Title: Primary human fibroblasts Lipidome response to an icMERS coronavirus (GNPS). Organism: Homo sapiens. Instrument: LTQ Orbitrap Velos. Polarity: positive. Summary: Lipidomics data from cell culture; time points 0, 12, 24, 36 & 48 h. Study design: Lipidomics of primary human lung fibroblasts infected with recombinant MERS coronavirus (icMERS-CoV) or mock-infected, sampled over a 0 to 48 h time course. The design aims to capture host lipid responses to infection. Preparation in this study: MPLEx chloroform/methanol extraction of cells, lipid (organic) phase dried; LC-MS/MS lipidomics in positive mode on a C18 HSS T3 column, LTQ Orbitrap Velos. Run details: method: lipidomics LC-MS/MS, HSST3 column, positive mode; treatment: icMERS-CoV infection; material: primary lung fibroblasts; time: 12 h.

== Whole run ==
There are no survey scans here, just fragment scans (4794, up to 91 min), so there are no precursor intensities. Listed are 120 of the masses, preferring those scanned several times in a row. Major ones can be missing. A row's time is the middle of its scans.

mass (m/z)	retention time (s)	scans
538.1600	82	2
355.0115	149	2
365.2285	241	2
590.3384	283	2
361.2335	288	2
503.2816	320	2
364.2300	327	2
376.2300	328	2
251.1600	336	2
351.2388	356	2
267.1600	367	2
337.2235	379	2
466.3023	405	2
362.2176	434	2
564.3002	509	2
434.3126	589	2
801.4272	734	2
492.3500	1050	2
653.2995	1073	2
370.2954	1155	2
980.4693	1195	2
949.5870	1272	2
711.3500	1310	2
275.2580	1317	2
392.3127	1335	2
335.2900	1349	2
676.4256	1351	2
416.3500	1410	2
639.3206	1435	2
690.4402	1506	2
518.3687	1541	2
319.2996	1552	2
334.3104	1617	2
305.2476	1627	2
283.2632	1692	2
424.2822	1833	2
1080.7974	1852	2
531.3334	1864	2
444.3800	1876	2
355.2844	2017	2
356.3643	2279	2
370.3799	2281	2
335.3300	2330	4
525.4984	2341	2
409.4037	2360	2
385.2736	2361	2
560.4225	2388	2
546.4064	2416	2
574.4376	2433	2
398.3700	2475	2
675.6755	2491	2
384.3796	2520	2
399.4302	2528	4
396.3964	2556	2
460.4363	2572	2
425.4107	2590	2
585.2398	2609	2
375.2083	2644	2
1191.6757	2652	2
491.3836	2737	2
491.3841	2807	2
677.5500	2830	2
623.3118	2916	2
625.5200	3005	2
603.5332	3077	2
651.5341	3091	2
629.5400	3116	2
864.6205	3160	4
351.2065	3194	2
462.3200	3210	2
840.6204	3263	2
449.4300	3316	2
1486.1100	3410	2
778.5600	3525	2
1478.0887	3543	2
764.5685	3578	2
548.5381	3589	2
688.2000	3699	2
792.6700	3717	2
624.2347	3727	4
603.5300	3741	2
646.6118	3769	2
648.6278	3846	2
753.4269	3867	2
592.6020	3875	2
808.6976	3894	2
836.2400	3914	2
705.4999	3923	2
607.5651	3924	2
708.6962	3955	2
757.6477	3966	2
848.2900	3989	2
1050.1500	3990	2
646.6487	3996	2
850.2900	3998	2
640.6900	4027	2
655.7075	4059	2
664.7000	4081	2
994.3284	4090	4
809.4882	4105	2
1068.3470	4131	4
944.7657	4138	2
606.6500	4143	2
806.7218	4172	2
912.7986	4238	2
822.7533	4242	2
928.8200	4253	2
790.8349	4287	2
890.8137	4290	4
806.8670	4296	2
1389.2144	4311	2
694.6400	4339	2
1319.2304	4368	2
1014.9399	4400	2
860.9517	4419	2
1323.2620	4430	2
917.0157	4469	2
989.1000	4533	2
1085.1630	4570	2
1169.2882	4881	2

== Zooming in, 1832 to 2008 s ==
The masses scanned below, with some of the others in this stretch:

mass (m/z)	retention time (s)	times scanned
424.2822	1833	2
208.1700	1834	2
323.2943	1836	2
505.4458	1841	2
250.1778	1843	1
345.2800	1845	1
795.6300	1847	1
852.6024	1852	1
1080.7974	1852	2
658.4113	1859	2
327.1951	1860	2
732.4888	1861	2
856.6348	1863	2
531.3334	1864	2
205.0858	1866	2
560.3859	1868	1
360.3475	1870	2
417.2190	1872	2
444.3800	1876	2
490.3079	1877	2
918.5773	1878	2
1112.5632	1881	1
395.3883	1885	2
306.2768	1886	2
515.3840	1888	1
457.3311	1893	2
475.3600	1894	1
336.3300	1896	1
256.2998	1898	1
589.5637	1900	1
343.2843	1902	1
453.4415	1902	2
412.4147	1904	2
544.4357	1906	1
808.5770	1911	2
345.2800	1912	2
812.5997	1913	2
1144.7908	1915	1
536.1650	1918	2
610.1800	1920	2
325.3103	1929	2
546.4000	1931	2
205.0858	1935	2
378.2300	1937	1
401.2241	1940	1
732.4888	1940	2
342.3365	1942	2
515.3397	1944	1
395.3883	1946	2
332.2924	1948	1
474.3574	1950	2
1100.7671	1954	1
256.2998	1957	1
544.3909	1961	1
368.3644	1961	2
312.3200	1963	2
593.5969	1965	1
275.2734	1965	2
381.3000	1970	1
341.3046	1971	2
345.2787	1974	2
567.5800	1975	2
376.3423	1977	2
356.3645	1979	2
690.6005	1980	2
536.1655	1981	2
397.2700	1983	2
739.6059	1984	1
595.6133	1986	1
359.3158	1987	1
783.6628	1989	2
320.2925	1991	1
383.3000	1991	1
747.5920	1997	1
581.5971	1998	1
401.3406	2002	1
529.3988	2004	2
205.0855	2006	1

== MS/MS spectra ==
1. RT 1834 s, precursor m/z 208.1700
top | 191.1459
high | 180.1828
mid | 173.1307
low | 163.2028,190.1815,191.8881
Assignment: Ion formula probably C13H22NO+.

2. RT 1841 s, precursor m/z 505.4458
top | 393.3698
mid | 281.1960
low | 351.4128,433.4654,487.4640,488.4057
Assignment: Candidate ion formulas, none certain: C29H61O6+, score 0.41.

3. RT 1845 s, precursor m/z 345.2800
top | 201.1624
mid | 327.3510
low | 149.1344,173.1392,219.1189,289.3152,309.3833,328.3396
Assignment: Ion formula probably C23H37O2+. This scan alone may not settle the call. (p = 0.69).
Peak assignments:
201.1624: C15H21+ (C8H16O2 lost)

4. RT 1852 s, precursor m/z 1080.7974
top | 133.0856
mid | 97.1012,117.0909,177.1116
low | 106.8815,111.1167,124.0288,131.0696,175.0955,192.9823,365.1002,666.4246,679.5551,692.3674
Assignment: Tentatively CCCCCCCCCCCCCCCCCCOCCOCCOCCOCCOCCOCCOCCOCCOCCOCCOCCOCCOCCOCCOCCOCCOCCOCCO or a related isomer (C54H110O19, [M+NH4]+). (p = 0.52). Class: Organooxygen compounds.
Ranked candidates for C54H110O19 [M+NH4]+:
0.31 CCCCCCCCCCCCCCCCCCOCCOCCOCCOCCOCCOCCOCCOCCOCCOCCOCCOCCOCCOCCOCCOCCOCCOCCO
0.69 other
Peak assignments:
97.1012: C7H13+
111.1167: C8H15+
117.0909: C6H13O2+
131.0696: C6H11O3+
133.0856: C6H13O3+
175.0955: C8H15O4+
177.1116: C8H17O4+

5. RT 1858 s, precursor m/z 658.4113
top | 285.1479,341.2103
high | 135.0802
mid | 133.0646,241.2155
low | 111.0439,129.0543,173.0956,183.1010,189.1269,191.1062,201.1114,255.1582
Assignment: C41H56NO6+; most likely C41H52O6 as [M+NH4]+. No structure assigned. (p = 0.86). Class: Benzene and substituted derivatives.
Ranked candidates for C41H52O6 [M+NH4]+:
0.22 CC(C)(C)c1ccc(OCC(O)COc2ccc(C(C)(C)c3ccc(OCC(O)COc4ccc(C(C)(C)C)cc4)cc3)cc2)cc1 (in silico)
0.78 other
Peak assignments:
133.0646: C9H9O+
135.0802: C9H11O+
183.1010: C10H15O3+
189.1269: C13H17O+
241.2155: C15H29O2+
255.1582: C14H23O4+
285.1479: C18H21O3+
341.2103: C22H29O3+

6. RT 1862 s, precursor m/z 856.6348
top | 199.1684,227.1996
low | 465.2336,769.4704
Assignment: C44H90NO14+; most likely C44H86O14 as [M+NH4]+. No structure assigned. (p = 0.75).
Ranked candidates for C44H86O14 [M+NH4]+:
0.45 CCCCCCCCCCCC(=O)OCCOCCOCCOCCOCCOCCOCCOCCOCCOCCOCCOC(=O)CCCCCCCCC
0.55 other
Peak assignments:
199.1684: C12H23O2+
227.1996: C14H27O2+

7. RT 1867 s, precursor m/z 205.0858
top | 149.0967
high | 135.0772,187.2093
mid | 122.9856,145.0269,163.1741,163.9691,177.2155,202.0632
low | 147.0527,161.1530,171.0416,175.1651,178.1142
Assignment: Ion formula probably C12H13O3+. Much of the strong signal is not assigned to this ion.

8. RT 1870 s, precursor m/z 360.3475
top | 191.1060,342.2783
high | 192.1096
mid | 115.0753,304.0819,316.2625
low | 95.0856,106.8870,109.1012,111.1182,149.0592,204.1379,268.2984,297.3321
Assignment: By mass alone: 109.1012 C8H13+, 95.0856 C7H11+.

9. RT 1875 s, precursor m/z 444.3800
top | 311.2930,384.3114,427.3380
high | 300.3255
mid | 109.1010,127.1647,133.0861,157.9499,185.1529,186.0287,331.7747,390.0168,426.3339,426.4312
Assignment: By mass alone: 109.1010 C8H13+. Candidate ion formulas, none certain: C24H50N3O4+, score 0.43.

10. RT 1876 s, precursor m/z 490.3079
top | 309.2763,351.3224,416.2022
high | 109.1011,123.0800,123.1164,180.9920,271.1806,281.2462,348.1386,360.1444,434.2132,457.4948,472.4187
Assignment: Ion formula probably C28H45NO4P+. This ion alone may not settle the call.

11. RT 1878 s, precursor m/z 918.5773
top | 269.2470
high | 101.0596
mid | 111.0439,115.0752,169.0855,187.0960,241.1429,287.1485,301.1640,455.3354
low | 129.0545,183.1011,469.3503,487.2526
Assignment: Ion formula probably C47H84NO16+. (p = 0.51).
Peak assignments:
101.0596: C5H9O2+
111.0439: C6H7O2+
115.0752: C6H11O2+
129.0545: C6H9O3+
169.0855: C9H13O3+
183.1011: C10H15O3+
187.0960: C9H15O4+
241.1429: C13H21O4+
269.2470: C17H33O2+
287.1485: C14H23O6+
301.1640: C15H25O6+
455.3354: C26H47O6+
469.3503: C27H49O6+
487.2526: C24H39O10+

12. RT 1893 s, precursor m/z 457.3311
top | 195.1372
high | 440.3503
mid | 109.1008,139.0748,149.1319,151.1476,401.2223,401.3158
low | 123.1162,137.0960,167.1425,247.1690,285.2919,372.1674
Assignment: Ion formula probably C29H45O4+. The call may need more than this one scan. (p = 0.58).
Peak assignments:
109.1008: C8H13+
123.1162: C9H15+
137.0960: C9H13O+
139.0748: C8H11O2+
149.1319: C11H17+
151.1476: C11H19+
167.1425: C11H19O+
195.1372: C12H19O2+
247.1690: C16H23O2+

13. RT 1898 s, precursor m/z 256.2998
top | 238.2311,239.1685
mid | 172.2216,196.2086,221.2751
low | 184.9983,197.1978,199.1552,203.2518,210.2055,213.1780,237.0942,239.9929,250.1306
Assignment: Ion formula probably C17H38N+. Much of the strong signal is not assigned to this ion.

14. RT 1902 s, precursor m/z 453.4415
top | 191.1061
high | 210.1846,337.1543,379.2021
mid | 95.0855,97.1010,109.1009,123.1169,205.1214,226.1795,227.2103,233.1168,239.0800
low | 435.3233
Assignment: By mass alone: 123.1169 C9H15+, 109.1009 C8H13+, 97.1010 C7H13+, 95.0855 C7H11+.

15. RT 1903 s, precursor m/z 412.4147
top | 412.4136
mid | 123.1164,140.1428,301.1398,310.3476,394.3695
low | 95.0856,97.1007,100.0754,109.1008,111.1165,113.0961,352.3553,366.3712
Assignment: Ion formula probably C26H54NO2+. (p = 0.51).
Ranked candidates for C26H53NO2 [M+H]+:
0.24 2-(icosylamino)-4-methylpentanoic acid, CCCCCCCCCCCCCCCCCCCCNC(CC(C)C)C(=O)O
0.09 CCCCCCCCCCCCCCCCCCCCNC(C(=O)O)C(C)CC
0.67 other
Peak assignments:
95.0856: C7H11+
97.1007: C7H13+
100.0754: C5H10NO+
109.1008: C8H13+
111.1165: C8H15+
113.0961: C7H13O+
123.1164: C9H15+
140.1428: C9H18N+
310.3476: C21H44N+ (C5H10O2 lost)
352.3553: C23H46NO+ (C3H8O lost)
366.3712: C24H48NO+ (C2H6O lost)
412.4136: precursor

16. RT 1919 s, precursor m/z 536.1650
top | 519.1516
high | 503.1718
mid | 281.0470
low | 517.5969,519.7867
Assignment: Reads as siloxane background ion. This scan alone may not settle the call. (p = 0.93)

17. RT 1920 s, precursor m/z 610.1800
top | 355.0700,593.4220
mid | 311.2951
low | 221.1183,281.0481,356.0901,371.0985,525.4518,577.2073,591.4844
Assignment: Reads as siloxane background ion. This scan alone may not settle the call. (p = 0.93)

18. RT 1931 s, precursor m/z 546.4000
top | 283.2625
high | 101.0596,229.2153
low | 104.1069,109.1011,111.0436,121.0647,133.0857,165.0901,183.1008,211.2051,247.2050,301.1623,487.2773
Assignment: By mass alone: 104.1069 C5H14NO+. Candidate ion formulas, none certain: C29H56NO8+, score 0.39.

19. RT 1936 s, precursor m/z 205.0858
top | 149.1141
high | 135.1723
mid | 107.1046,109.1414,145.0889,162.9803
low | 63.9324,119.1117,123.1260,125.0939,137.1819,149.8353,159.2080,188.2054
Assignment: Composition C12H13O3+; not identified further. This scan alone may not settle the call. Much of the strong signal is not assigned to this ion.

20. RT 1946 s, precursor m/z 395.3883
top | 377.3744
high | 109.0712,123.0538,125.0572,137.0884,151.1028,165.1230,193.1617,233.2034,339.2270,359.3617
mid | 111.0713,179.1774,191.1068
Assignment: Ion formula probably C26H51O2+. Much of the strong signal is not assigned to this ion.

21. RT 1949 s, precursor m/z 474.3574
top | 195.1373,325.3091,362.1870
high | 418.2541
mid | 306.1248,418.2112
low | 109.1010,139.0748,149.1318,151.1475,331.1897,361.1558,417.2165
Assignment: Ion formula probably C29H48NO4+. (p = 0.66).
Peak assignments:
109.1010: C8H13+
151.1475: C11H19+
195.1373: C12H19O2+
325.3091: C21H41O2+ (C8H7NO2 lost)

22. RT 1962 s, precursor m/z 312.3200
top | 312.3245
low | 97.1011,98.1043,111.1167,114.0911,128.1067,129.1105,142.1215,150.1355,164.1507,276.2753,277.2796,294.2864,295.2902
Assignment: By mass alone: 111.1167 C8H15+, 97.1011 C7H13+.

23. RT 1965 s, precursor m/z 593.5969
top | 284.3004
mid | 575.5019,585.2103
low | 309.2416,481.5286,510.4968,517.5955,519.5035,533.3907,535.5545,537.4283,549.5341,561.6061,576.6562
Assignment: Ion formula probably C38H77N2O2+. This scan alone may not settle the call. Much of the strong signal is not assigned to this ion.

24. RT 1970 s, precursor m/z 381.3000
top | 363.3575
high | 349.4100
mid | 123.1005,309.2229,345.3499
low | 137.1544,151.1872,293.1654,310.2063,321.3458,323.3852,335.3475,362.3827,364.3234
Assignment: Ion formula probably C21H42NaO4+. This scan alone may not settle the call.

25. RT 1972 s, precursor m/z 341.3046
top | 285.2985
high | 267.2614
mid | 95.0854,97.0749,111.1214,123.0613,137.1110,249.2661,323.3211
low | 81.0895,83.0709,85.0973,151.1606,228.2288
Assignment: Composition C21H41O3+; not identified further. This scan alone may not settle the call.

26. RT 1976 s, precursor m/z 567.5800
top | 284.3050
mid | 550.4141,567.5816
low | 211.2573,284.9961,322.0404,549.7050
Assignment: Composition C36H75N2O2+; not identified further. This scan alone may not settle the call. (p = 0.93)

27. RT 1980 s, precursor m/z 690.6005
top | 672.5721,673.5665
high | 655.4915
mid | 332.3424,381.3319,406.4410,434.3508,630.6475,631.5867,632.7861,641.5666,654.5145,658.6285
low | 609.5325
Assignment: Ion formula probably C43H80NO5+.

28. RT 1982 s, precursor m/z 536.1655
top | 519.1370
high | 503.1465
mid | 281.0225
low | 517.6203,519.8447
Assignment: Reads as siloxane background ion. This scan alone may not settle the call. (p = 0.93)

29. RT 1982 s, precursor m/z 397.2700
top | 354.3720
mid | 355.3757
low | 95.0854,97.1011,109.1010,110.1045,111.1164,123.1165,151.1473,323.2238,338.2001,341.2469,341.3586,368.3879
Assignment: By mass alone: 123.1165 C9H15+, 109.1010 C8H13+, 97.1011 C7H13+, 95.0854 C7H11+.

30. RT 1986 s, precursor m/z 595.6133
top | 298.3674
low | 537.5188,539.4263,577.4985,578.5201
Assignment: Ion formula probably C38H79N2O2+. Much of the strong signal is not assigned to this ion.

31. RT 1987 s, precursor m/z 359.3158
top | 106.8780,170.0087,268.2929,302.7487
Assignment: Ion formula probably C21H43O4+.

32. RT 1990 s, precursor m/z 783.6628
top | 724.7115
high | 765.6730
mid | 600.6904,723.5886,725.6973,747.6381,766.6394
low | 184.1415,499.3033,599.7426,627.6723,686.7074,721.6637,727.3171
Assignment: Neutral losses: NH3 to 766.6394, 2 H2O to 747.6381.

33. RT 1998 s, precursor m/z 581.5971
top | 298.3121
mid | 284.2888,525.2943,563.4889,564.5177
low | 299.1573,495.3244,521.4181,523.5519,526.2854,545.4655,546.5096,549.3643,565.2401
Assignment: Candidate ion formulas, none certain: C37H77N2O2+, score 0.12.

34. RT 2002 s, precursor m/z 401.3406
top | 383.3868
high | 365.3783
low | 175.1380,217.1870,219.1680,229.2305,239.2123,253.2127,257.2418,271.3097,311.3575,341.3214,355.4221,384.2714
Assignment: Ion formula probably C27H45O2+. This scan alone may not settle the call. Much of the strong signal is not assigned to this ion.

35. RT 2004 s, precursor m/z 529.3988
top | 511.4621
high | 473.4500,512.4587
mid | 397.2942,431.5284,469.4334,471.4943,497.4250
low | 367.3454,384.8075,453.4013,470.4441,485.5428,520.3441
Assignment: Ion formula probably C32H53N2O4+. This scan alone may not settle the call.

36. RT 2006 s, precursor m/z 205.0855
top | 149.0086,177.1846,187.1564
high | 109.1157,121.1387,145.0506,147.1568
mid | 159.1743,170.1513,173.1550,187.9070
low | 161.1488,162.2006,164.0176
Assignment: Ion formula probably C12H13O3+. This scan alone may not settle the call. Much of the strong signal is not assigned to this ion.

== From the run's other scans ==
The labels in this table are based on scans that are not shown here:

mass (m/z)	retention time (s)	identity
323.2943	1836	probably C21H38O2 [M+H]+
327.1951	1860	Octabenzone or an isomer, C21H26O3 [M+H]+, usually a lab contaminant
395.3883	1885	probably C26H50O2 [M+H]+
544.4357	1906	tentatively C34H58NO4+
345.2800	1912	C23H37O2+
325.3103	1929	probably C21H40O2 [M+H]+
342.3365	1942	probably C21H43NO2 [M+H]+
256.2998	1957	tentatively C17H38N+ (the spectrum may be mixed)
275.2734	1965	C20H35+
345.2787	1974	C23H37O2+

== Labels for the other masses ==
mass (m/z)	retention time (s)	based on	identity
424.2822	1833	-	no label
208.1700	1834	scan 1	tentatively C13H22NO+
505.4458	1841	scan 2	no label
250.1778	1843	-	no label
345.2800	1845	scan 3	tentatively C23H37O2+
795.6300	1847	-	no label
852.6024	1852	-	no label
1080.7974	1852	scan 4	tentatively CCCCCCCCCCCCCCCCCCOCCOCCOCCOCCOCCOCCOCCOCCOCCOCCOCCOCCOCCOCCOCCOCCOCCOCCO or an isomer, C54H110O19 [M+NH4]+, usually a lab contaminant
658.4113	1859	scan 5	probably C41H52O6 [M+NH4]+
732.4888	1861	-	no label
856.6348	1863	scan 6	probably C44H86O14 [M+NH4]+
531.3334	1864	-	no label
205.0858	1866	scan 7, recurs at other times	tentatively C12H13O3+ (the spectrum may be mixed) (perhaps background, or a peak's tail)
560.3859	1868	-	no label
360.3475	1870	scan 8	no label
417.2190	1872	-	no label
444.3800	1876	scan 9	no label
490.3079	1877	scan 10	tentatively C28H45NO4P+
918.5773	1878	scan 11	tentatively C47H84NO16+
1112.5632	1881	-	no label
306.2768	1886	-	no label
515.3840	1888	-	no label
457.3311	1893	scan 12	tentatively C29H45O4+
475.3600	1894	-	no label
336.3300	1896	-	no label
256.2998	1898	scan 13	tentatively C17H38N+ (the spectrum may be mixed)
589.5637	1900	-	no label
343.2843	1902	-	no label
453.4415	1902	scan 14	no label
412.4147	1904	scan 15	tentatively C26H54NO2+
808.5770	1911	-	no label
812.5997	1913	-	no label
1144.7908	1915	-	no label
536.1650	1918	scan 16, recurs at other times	probably a siloxane background ion (perhaps background, or a peak's tail)
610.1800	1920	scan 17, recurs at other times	probably a siloxane background ion (perhaps background, or a peak's tail)
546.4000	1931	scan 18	no label
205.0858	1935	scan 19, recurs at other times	probably C12H13O3+ (the spectrum may be mixed) (perhaps background, or a peak's tail)
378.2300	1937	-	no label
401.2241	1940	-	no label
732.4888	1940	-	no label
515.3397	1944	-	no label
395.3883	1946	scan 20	tentatively C26H51O2+ (the spectrum may be mixed)
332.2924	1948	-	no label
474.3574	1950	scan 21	tentatively C29H48NO4+
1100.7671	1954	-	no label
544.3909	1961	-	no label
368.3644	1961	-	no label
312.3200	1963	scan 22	no label
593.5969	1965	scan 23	tentatively C38H77N2O2+ (the spectrum may be mixed)
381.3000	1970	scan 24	tentatively C21H42NaO4+
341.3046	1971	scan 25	probably C21H41O3+
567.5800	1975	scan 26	probably C36H75N2O2+
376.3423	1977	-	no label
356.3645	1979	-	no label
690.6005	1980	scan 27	tentatively C43H80NO5+
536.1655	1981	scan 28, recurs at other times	probably a siloxane background ion (perhaps background, or a peak's tail)
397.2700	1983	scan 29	no label
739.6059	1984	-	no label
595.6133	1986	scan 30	tentatively C38H79N2O2+ (the spectrum may be mixed)
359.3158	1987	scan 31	tentatively C21H43O4+
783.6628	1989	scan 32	no label
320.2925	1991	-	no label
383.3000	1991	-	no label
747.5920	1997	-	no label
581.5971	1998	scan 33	no label
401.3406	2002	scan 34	tentatively C27H45O2+ (the spectrum may be mixed)
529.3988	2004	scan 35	tentatively C32H53N2O4+
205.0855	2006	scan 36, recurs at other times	tentatively C12H13O3+ (the spectrum may be mixed) (perhaps background, or a peak's tail)